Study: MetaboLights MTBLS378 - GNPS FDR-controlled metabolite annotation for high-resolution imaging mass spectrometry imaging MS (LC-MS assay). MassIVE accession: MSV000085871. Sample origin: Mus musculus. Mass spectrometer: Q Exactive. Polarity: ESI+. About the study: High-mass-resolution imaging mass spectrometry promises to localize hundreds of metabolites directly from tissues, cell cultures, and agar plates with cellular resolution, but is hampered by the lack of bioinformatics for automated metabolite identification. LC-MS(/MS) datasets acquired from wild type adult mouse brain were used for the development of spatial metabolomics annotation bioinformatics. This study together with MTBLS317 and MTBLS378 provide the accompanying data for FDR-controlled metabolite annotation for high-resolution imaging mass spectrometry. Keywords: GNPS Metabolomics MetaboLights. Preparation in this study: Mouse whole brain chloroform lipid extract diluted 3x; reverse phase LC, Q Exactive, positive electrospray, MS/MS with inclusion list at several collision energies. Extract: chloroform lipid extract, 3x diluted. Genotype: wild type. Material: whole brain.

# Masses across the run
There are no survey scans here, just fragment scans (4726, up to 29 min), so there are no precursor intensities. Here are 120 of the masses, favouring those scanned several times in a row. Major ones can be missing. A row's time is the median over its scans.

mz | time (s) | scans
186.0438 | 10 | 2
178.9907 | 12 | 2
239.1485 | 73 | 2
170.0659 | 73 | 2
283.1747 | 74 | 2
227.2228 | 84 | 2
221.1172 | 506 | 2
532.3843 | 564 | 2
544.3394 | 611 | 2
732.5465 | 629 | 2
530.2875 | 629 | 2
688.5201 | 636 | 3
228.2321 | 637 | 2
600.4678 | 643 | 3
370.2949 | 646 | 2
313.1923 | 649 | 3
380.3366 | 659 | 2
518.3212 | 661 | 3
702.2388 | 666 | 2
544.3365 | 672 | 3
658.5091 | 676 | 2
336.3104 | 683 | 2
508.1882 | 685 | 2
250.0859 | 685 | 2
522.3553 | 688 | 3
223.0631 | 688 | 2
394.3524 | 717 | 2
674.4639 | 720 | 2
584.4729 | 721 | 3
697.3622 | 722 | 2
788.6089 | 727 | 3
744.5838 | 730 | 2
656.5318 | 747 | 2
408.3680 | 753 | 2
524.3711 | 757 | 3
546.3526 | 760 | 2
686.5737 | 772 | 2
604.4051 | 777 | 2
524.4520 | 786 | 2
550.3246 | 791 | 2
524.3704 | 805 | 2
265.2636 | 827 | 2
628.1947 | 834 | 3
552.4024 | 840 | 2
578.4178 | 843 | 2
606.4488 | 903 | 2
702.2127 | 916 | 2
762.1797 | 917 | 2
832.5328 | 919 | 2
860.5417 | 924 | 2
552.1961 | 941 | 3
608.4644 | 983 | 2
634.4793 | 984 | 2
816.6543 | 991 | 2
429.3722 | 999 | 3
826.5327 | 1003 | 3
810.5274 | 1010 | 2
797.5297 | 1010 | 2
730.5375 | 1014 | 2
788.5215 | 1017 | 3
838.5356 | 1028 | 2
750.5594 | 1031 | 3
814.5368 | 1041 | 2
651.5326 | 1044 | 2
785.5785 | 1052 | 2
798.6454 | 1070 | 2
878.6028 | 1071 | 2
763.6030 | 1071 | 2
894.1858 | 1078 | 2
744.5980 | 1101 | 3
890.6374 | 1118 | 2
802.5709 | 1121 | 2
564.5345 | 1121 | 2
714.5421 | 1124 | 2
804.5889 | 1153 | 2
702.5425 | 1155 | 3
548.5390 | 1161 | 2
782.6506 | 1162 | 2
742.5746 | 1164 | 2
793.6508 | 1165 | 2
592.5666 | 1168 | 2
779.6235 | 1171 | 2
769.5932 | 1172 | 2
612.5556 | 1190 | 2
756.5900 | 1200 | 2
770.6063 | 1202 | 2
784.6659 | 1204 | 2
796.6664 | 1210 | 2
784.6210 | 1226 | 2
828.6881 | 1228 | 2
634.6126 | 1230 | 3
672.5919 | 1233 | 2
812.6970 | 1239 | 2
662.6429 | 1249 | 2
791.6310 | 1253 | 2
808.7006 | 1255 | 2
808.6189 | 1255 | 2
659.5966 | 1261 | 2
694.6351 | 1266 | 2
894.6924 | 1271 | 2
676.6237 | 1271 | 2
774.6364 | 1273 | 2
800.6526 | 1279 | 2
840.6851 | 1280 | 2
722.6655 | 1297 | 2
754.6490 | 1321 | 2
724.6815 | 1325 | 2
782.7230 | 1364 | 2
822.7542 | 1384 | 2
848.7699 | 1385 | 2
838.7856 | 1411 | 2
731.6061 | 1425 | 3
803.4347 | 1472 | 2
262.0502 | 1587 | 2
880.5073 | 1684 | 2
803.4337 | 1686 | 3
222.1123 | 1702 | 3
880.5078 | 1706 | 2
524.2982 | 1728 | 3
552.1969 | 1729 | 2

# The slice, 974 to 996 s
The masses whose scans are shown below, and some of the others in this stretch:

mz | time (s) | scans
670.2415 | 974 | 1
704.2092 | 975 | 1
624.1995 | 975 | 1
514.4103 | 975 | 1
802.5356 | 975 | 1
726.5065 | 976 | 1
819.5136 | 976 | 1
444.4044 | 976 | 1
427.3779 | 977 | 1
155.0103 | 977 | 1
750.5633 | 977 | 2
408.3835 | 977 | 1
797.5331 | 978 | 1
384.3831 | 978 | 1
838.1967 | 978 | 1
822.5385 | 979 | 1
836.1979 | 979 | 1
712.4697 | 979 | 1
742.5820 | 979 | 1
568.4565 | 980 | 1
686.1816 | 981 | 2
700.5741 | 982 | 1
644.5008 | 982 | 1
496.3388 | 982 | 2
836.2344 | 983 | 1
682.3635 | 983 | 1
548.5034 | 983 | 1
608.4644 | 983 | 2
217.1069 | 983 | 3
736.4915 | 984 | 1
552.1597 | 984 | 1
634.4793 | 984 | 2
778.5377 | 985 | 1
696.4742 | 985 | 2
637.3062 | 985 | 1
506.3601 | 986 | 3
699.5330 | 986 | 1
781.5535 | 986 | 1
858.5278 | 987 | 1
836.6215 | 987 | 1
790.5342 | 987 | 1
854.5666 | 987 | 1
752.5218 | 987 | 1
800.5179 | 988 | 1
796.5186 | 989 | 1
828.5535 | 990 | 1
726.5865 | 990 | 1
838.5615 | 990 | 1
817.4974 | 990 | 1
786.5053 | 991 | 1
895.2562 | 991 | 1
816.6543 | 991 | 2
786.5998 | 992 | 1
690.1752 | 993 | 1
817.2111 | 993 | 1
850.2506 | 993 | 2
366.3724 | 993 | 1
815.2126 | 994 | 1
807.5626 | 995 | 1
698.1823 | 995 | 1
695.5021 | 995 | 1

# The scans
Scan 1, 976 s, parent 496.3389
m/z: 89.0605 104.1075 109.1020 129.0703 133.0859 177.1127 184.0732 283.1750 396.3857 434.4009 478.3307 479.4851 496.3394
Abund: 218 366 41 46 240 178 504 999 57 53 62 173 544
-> Fragment formulas: 478.3307 C24H49NO6P+, 104.1075 C5H14NO+. Lipid: LPC 16:0 (C24H50NO7P, [M+H]+).

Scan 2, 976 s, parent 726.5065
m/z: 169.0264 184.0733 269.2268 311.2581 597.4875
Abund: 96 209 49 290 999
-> Assigned ions: 311.2581 C19H35O3+, 269.2268 C20H29+, 169.0264 C4H10O5P+. Ion formula C40H73NO8P+; adduct and structure open. Estimated probability 0.99. Class: Glycerophospholipids.
Candidates for C40H69O8P [M+NH4]+, with the chance of each: 16% CCCCCC=CCC=CCC=CCC=CCCCC(=O)OC(COC(=O)CCCCCCCC=CCCCCCC)COP(=O)(O)OC (in silico); 3% CCCCCC=CCC=CCC=CCC=CCCCC(=O)OCC(COP(=O)(O)OC)OC(=O)CCCCCCCC=CCCCCCC (in silico); 81% not listed

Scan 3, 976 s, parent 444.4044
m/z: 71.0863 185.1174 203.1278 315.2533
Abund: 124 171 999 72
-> Fragment formulas: 203.1278 C10H19O4+, 185.1174 C10H17O3+. C26H54NO4+; most likely C26H50O4 as [M+NH4]+. No structure assigned. Estimated probability 0.92. Class: Fatty Acyls.
Candidates for C26H50O4 [M+NH4]+, with the chance of each: 22% bis (2ethylhexyl) sebacate, CCCCC(CC)COC(=O)CCCCCCCCC(=O)OCC(CC)CCCC; 8% Dioctyl sebacate, CCCCCCCCOC(=O)CCCCCCCCC(=O)OCCCCCCCC; 70% not listed

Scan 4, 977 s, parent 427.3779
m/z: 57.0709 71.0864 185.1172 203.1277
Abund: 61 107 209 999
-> Comes out with scan 3, and together they fit one molecule, C26H50O4, as [M+NH4]+ there and [M+H]+ here. The ion is then C26H51O4+.

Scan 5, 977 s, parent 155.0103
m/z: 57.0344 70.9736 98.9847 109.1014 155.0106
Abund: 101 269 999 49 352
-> Fragments: 98.9847 H4O4P+, 57.0344 C3H5O+. Ion formula C3H8O5P+; adduct and structure open. Estimated probability 0.99.

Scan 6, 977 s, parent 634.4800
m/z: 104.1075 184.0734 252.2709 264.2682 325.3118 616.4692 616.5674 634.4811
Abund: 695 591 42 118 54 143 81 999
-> Peaks explained: 616.4692 C34H67NO6P+, 264.2682 C18H34N+, 104.1075 C5H14NO+. C34H69NO7P+; most likely C34H68NO7P as [M+H]+. No structure assigned. Estimated probability 0.98. Class: Glycerophospholipids.

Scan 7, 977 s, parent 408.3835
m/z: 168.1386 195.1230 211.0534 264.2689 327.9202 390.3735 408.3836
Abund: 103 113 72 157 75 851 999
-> Peaks explained: 390.3735 C26H48NO+, 264.2689 C18H34N+, 168.1386 C10H18NO+. Ion formula C26H50NO2+; adduct and structure open. Estimated probability 0.99.

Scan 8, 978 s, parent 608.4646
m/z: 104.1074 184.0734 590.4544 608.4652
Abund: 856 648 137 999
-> Assigned product ions: 590.4544 C32H65NO6P+, 104.1074 C5H14NO+. LPC 24:0, C32H66NO7P, [M+H]+; lysophosphatidylcholine by its class-specific fragments. The spectrum gives chain length, not branching or attachment site.

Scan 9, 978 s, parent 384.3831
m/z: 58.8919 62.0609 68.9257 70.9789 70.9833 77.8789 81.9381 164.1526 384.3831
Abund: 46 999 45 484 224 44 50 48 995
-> NAE 22:0, C24H49NO2, [M+H]+; N-acylethanolamine by its class-specific fragments. Branching and the place of the chain on the backbone are not determined.

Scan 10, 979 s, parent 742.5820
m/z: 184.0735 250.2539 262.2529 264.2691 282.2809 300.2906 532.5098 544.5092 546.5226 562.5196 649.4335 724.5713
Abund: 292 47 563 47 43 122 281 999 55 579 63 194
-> Fragments: 562.5196 C36H68NO3+, 544.5092 C36H66NO2+, 532.5098 C35H66NO2+, 262.2529 C18H32N+. C42H80NO9+; most likely C42H79NO9 as [M+H]+. No structure assigned. Estimated probability 0.99. Class: Sphingolipids.

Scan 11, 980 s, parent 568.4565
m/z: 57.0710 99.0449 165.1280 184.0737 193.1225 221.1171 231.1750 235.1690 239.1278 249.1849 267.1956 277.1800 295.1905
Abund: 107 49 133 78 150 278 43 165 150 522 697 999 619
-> Fragments: 295.1905 C17H27O4+, 277.1800 C17H25O3+, 267.1956 C16H27O3+, 249.1849 C16H25O2+. C33H62NO6+; most likely C33H58O6 as [M+NH4]+. No structure assigned. Estimated probability 0.93.

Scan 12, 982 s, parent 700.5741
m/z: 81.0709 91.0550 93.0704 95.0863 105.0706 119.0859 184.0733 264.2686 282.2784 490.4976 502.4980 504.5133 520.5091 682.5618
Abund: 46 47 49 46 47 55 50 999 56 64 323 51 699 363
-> Assigned ions: 682.5618 C40H76NO7+, 520.5091 C34H66NO2+, 502.4980 C34H64NO+, 264.2686 C18H34N+. HexCer 18:1;O2/16:0, C40H77NO8, [M+H]+; hexosylceramide by its class-specific fragments.

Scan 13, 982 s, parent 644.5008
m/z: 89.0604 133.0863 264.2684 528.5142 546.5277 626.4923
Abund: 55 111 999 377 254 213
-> Fragments: 626.4923 C36H69NO5P+, 264.2684 C18H34N+. C36H71NO6P+; most likely C36H70NO6P as [M+H]+. No structure assigned. Estimated probability 0.97. Class: Sphingolipids.

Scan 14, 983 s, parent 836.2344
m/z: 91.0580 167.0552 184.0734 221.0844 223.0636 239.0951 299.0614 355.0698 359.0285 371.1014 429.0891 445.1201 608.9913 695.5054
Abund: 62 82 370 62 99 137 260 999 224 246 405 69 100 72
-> Likely siloxane background ion. A better scan would help confirm this. Estimated probability 0.93.

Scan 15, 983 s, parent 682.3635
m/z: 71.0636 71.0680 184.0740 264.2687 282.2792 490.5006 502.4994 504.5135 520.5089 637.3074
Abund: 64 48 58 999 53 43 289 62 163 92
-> Ranked ion formulas (unconfirmed): C31H56NO15+ 0.28.

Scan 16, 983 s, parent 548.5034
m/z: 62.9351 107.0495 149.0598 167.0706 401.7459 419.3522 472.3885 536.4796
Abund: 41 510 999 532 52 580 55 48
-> Fragment formulas: 419.3522 C27H47O3+, 167.0706 C9H11O3+, 149.0598 C9H9O2+, 107.0495 C7H7O+. Likely Irganox 1076, CCCCCCCCCCCCCCCCCCOC(=O)CCc1cc(C(C)(C)C)c(O)c(C(C)(C)C)c1 or a close isomer (C35H62O3, [M+NH4]+). Estimated probability 0.71. Class: Fatty Acyls.

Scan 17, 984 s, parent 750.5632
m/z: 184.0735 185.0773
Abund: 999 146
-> C40H81NO9P+; most likely C40H80NO9P as [M+H]+. No structure assigned. Estimated probability 0.72. Class: Glycerophospholipids.
Candidates for C40H81NO9P [M]+, with the chance of each: 10% CCCCCCCCCCCCCCCC(=O)OC(C(=O)CCCCCCCCCCCCCCC)C(COP(=O)(O)OCC[N+](C)(C)C)OO; 90% not listed

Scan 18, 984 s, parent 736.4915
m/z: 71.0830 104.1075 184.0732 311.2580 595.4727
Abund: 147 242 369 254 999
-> Fragments: 595.4727 C39H63O4+, 311.2580 C19H35O3+, 104.1075 C5H14NO+. Ion formula C41H71NO8P+; adduct and structure open. Estimated probability 0.99. Class: Glycerophospholipids.

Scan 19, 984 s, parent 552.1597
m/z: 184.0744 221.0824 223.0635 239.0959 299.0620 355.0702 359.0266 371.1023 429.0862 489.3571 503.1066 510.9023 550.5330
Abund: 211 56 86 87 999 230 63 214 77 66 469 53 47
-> Likely siloxane background ion. A better scan would help confirm this. Estimated probability 0.93.

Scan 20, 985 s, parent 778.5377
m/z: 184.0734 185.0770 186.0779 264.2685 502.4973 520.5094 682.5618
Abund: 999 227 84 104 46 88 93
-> Peaks explained: 520.5094 C34H66NO2+, 264.2685 C18H34N+. [M+H]+ of PC 36:6, C44H76NO8P (rule-based lipid annotation). Only the total of carbons and double bonds is known.

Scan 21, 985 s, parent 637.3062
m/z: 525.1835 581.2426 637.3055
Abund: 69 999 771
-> Ion formula probably C33H51O8P2+. Another ion of the same compound would help confirm this. Estimated probability 0.64.

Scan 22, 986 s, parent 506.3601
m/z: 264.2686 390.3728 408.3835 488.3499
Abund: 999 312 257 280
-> Probably CerP 26:1;O2, C26H52NO6P, as [M+H]+. Estimated probability 0.80.

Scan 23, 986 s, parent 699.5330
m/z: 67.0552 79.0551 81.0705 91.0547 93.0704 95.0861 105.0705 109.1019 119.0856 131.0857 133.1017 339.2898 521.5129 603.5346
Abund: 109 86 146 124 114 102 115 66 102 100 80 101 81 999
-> Small ions: 105.0705 C8H9+, 95.0861 C7H11+, 93.0704 C7H9+, 91.0547 C7H7+, 81.0705 C6H9+.

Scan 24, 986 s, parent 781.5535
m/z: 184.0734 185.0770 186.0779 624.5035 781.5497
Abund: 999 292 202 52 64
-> A weak lead: PC 36:5, C44H78NO8P, [M+H]+. The selected precursor is its M+1 isotope peak. Estimated probability 0.51.

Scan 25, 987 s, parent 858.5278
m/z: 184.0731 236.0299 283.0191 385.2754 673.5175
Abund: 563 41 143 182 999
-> phosphatidylserine; PS 42:9; C48H76NO10P; [M+H]+. Sum composition; the individual chains are not resolved.

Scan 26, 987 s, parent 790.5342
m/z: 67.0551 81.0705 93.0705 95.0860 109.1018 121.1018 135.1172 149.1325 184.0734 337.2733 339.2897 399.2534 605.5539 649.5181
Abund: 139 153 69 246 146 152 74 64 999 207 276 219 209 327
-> Ion formula probably C45H77NO8P+. A better scan would help confirm this. Estimated probability 0.63.

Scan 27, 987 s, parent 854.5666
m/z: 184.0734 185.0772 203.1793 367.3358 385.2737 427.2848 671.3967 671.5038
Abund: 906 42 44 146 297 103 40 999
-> Ion formula C48H82NNaO8P+; adduct and structure open. Estimated probability 0.95. Class: Glycerophospholipids. Another ion of the same compound would help confirm this.

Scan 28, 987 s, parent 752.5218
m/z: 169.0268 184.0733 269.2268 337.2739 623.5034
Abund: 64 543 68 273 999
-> Fragments: 337.2739 C21H37O3+, 269.2268 C20H29+, 169.0268 C4H10O5P+. Ion formula C42H75NO8P+; adduct and structure open. Estimated probability 0.94. Class: Glycerophospholipids.

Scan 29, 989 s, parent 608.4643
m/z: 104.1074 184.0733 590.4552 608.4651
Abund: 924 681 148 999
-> Fragment formulas: 590.4552 C32H65NO6P+, 104.1074 C5H14NO+. LPC 24:0, C32H66NO7P, [M+H]+; lysophosphatidylcholine by its class-specific fragments.

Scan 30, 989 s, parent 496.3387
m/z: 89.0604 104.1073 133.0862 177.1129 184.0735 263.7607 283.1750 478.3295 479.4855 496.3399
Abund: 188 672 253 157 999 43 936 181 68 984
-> Lipid: LPC 16:0 (C24H50NO7P, [M+H]+). The spectrum gives chain length, not branching or attachment site.

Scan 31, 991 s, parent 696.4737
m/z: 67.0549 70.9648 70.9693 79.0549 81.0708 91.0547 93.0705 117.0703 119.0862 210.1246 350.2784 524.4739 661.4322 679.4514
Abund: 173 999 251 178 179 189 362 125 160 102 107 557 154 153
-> Ion formula probably C37H72KNO6P+. Another ion of the same compound would help confirm this. Estimated probability 0.51.

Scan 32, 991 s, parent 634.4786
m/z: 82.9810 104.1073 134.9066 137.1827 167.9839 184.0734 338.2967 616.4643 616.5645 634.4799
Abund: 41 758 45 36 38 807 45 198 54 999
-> C34H69NO7P+; most likely C34H68NO7P as [M+H]+. No structure assigned. Estimated probability 0.99. Class: Glycerophospholipids.

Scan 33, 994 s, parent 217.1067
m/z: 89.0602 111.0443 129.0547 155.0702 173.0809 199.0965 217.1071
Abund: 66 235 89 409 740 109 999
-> Tentatively Lactone G (AA-DEG), O=C1CCCCC(=O)OCCOCCO1 (C10H16O5, [M+H]+). A better scan would help confirm this. Estimated probability 0.58.
Candidates for C10H16O5 [M+H]+, with the chance of each: 58% Lactone G (AA-DEG), O=C1CCCCC(=O)OCCOCCO1; 42% not listed

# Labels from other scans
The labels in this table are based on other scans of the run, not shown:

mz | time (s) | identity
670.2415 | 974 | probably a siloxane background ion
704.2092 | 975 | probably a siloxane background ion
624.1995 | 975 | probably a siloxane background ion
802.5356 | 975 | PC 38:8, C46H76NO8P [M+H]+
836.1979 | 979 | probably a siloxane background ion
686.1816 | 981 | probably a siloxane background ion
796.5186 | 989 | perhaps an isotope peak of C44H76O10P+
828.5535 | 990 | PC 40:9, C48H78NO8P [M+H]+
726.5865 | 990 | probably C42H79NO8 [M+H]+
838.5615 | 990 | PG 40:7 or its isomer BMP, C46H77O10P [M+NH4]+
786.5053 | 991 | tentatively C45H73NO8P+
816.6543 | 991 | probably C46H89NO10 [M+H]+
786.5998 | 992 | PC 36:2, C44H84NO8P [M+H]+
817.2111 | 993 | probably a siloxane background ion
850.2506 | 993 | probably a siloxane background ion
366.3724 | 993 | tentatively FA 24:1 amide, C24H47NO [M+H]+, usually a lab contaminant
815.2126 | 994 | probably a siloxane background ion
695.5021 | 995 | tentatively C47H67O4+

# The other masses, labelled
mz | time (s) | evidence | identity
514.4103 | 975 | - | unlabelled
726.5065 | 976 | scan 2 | C40H73NO8P+
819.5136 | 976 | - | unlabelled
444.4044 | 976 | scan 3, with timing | probably [M+NH4]+ of the molecule that gives 427.3779 (C26H50O4)
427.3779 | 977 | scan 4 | probably C26H50O4 [M+H]+
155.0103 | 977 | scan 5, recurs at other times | C3H8O5P+ (perhaps background, or a peak's tail)
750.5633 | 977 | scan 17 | probably C40H80NO9P [M+H]+
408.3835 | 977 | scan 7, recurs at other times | C26H50NO2+ (perhaps background, or a peak's tail)
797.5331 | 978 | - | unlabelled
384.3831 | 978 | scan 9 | NAE 22:0, C24H49NO2 [M+H]+
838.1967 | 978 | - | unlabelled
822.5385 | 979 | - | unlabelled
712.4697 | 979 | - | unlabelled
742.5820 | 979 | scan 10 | probably C42H79NO9 [M+H]+
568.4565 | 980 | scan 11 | probably C33H58O6 [M+NH4]+
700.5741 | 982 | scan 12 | HexCer 18:1;O2/16:0, C40H77NO8 [M+H]+
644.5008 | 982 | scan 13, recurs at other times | probably C36H70NO6P [M+H]+ (perhaps background, or a peak's tail)
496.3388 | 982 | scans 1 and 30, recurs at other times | LPC 16:0, C24H50NO7P [M+H]+ (perhaps background, or a peak's tail)
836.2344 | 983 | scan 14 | probably a siloxane background ion
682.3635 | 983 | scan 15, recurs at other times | unlabelled (perhaps background, or a peak's tail)
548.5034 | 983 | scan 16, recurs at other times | likely Irganox 1076 or an isomer, C35H62O3 [M+NH4]+, usually a lab contaminant (perhaps background, or a peak's tail)
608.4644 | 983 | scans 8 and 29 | LPC 24:0, C32H66NO7P [M+H]+
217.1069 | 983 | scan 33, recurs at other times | tentatively Lactone G (AA-DEG), C10H16O5 [M+H]+, usually a lab contaminant (perhaps background, or a peak's tail)
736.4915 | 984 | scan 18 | C41H71NO8P+
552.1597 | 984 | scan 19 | probably a siloxane background ion
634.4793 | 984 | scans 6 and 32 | probably C34H68NO7P [M+H]+
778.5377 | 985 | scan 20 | PC 36:6, C44H76NO8P [M+H]+
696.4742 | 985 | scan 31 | tentatively C37H72KNO6P+
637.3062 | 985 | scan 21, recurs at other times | tentatively C33H51O8P2+ (perhaps background, or a peak's tail)
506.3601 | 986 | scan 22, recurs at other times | likely CerP 26:1;O2, C26H52NO6P [M+H]+, often an added standard (perhaps background, or a peak's tail)
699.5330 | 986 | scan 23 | unlabelled
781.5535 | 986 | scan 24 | perhaps an isotope peak of C44H79NO8P+
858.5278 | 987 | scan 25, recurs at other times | PS 42:9, C48H76NO10P [M+H]+ (perhaps background, or a peak's tail)
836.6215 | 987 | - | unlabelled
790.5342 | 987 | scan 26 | tentatively C45H77NO8P+
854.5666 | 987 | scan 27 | probably C48H82NNaO8P+
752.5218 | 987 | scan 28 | C42H75NO8P+
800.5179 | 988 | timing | probably [M+Na]+ of the molecule that gives 778.5377 (PC 36:6)
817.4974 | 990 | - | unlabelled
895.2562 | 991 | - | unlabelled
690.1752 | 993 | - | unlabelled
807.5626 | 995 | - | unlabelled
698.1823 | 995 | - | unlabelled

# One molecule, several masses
- At 977 s, 2 masses probably come from one molecule, C26H50O4: 427.3779 [M+H]+ and 444.4044 [M+NH4]+.
- At 985 s, 2 masses probably come from one molecule, PC 36:6 (C44H76NO8P): 778.5377 [M+H]+ and 800.5179 [M+Na]+.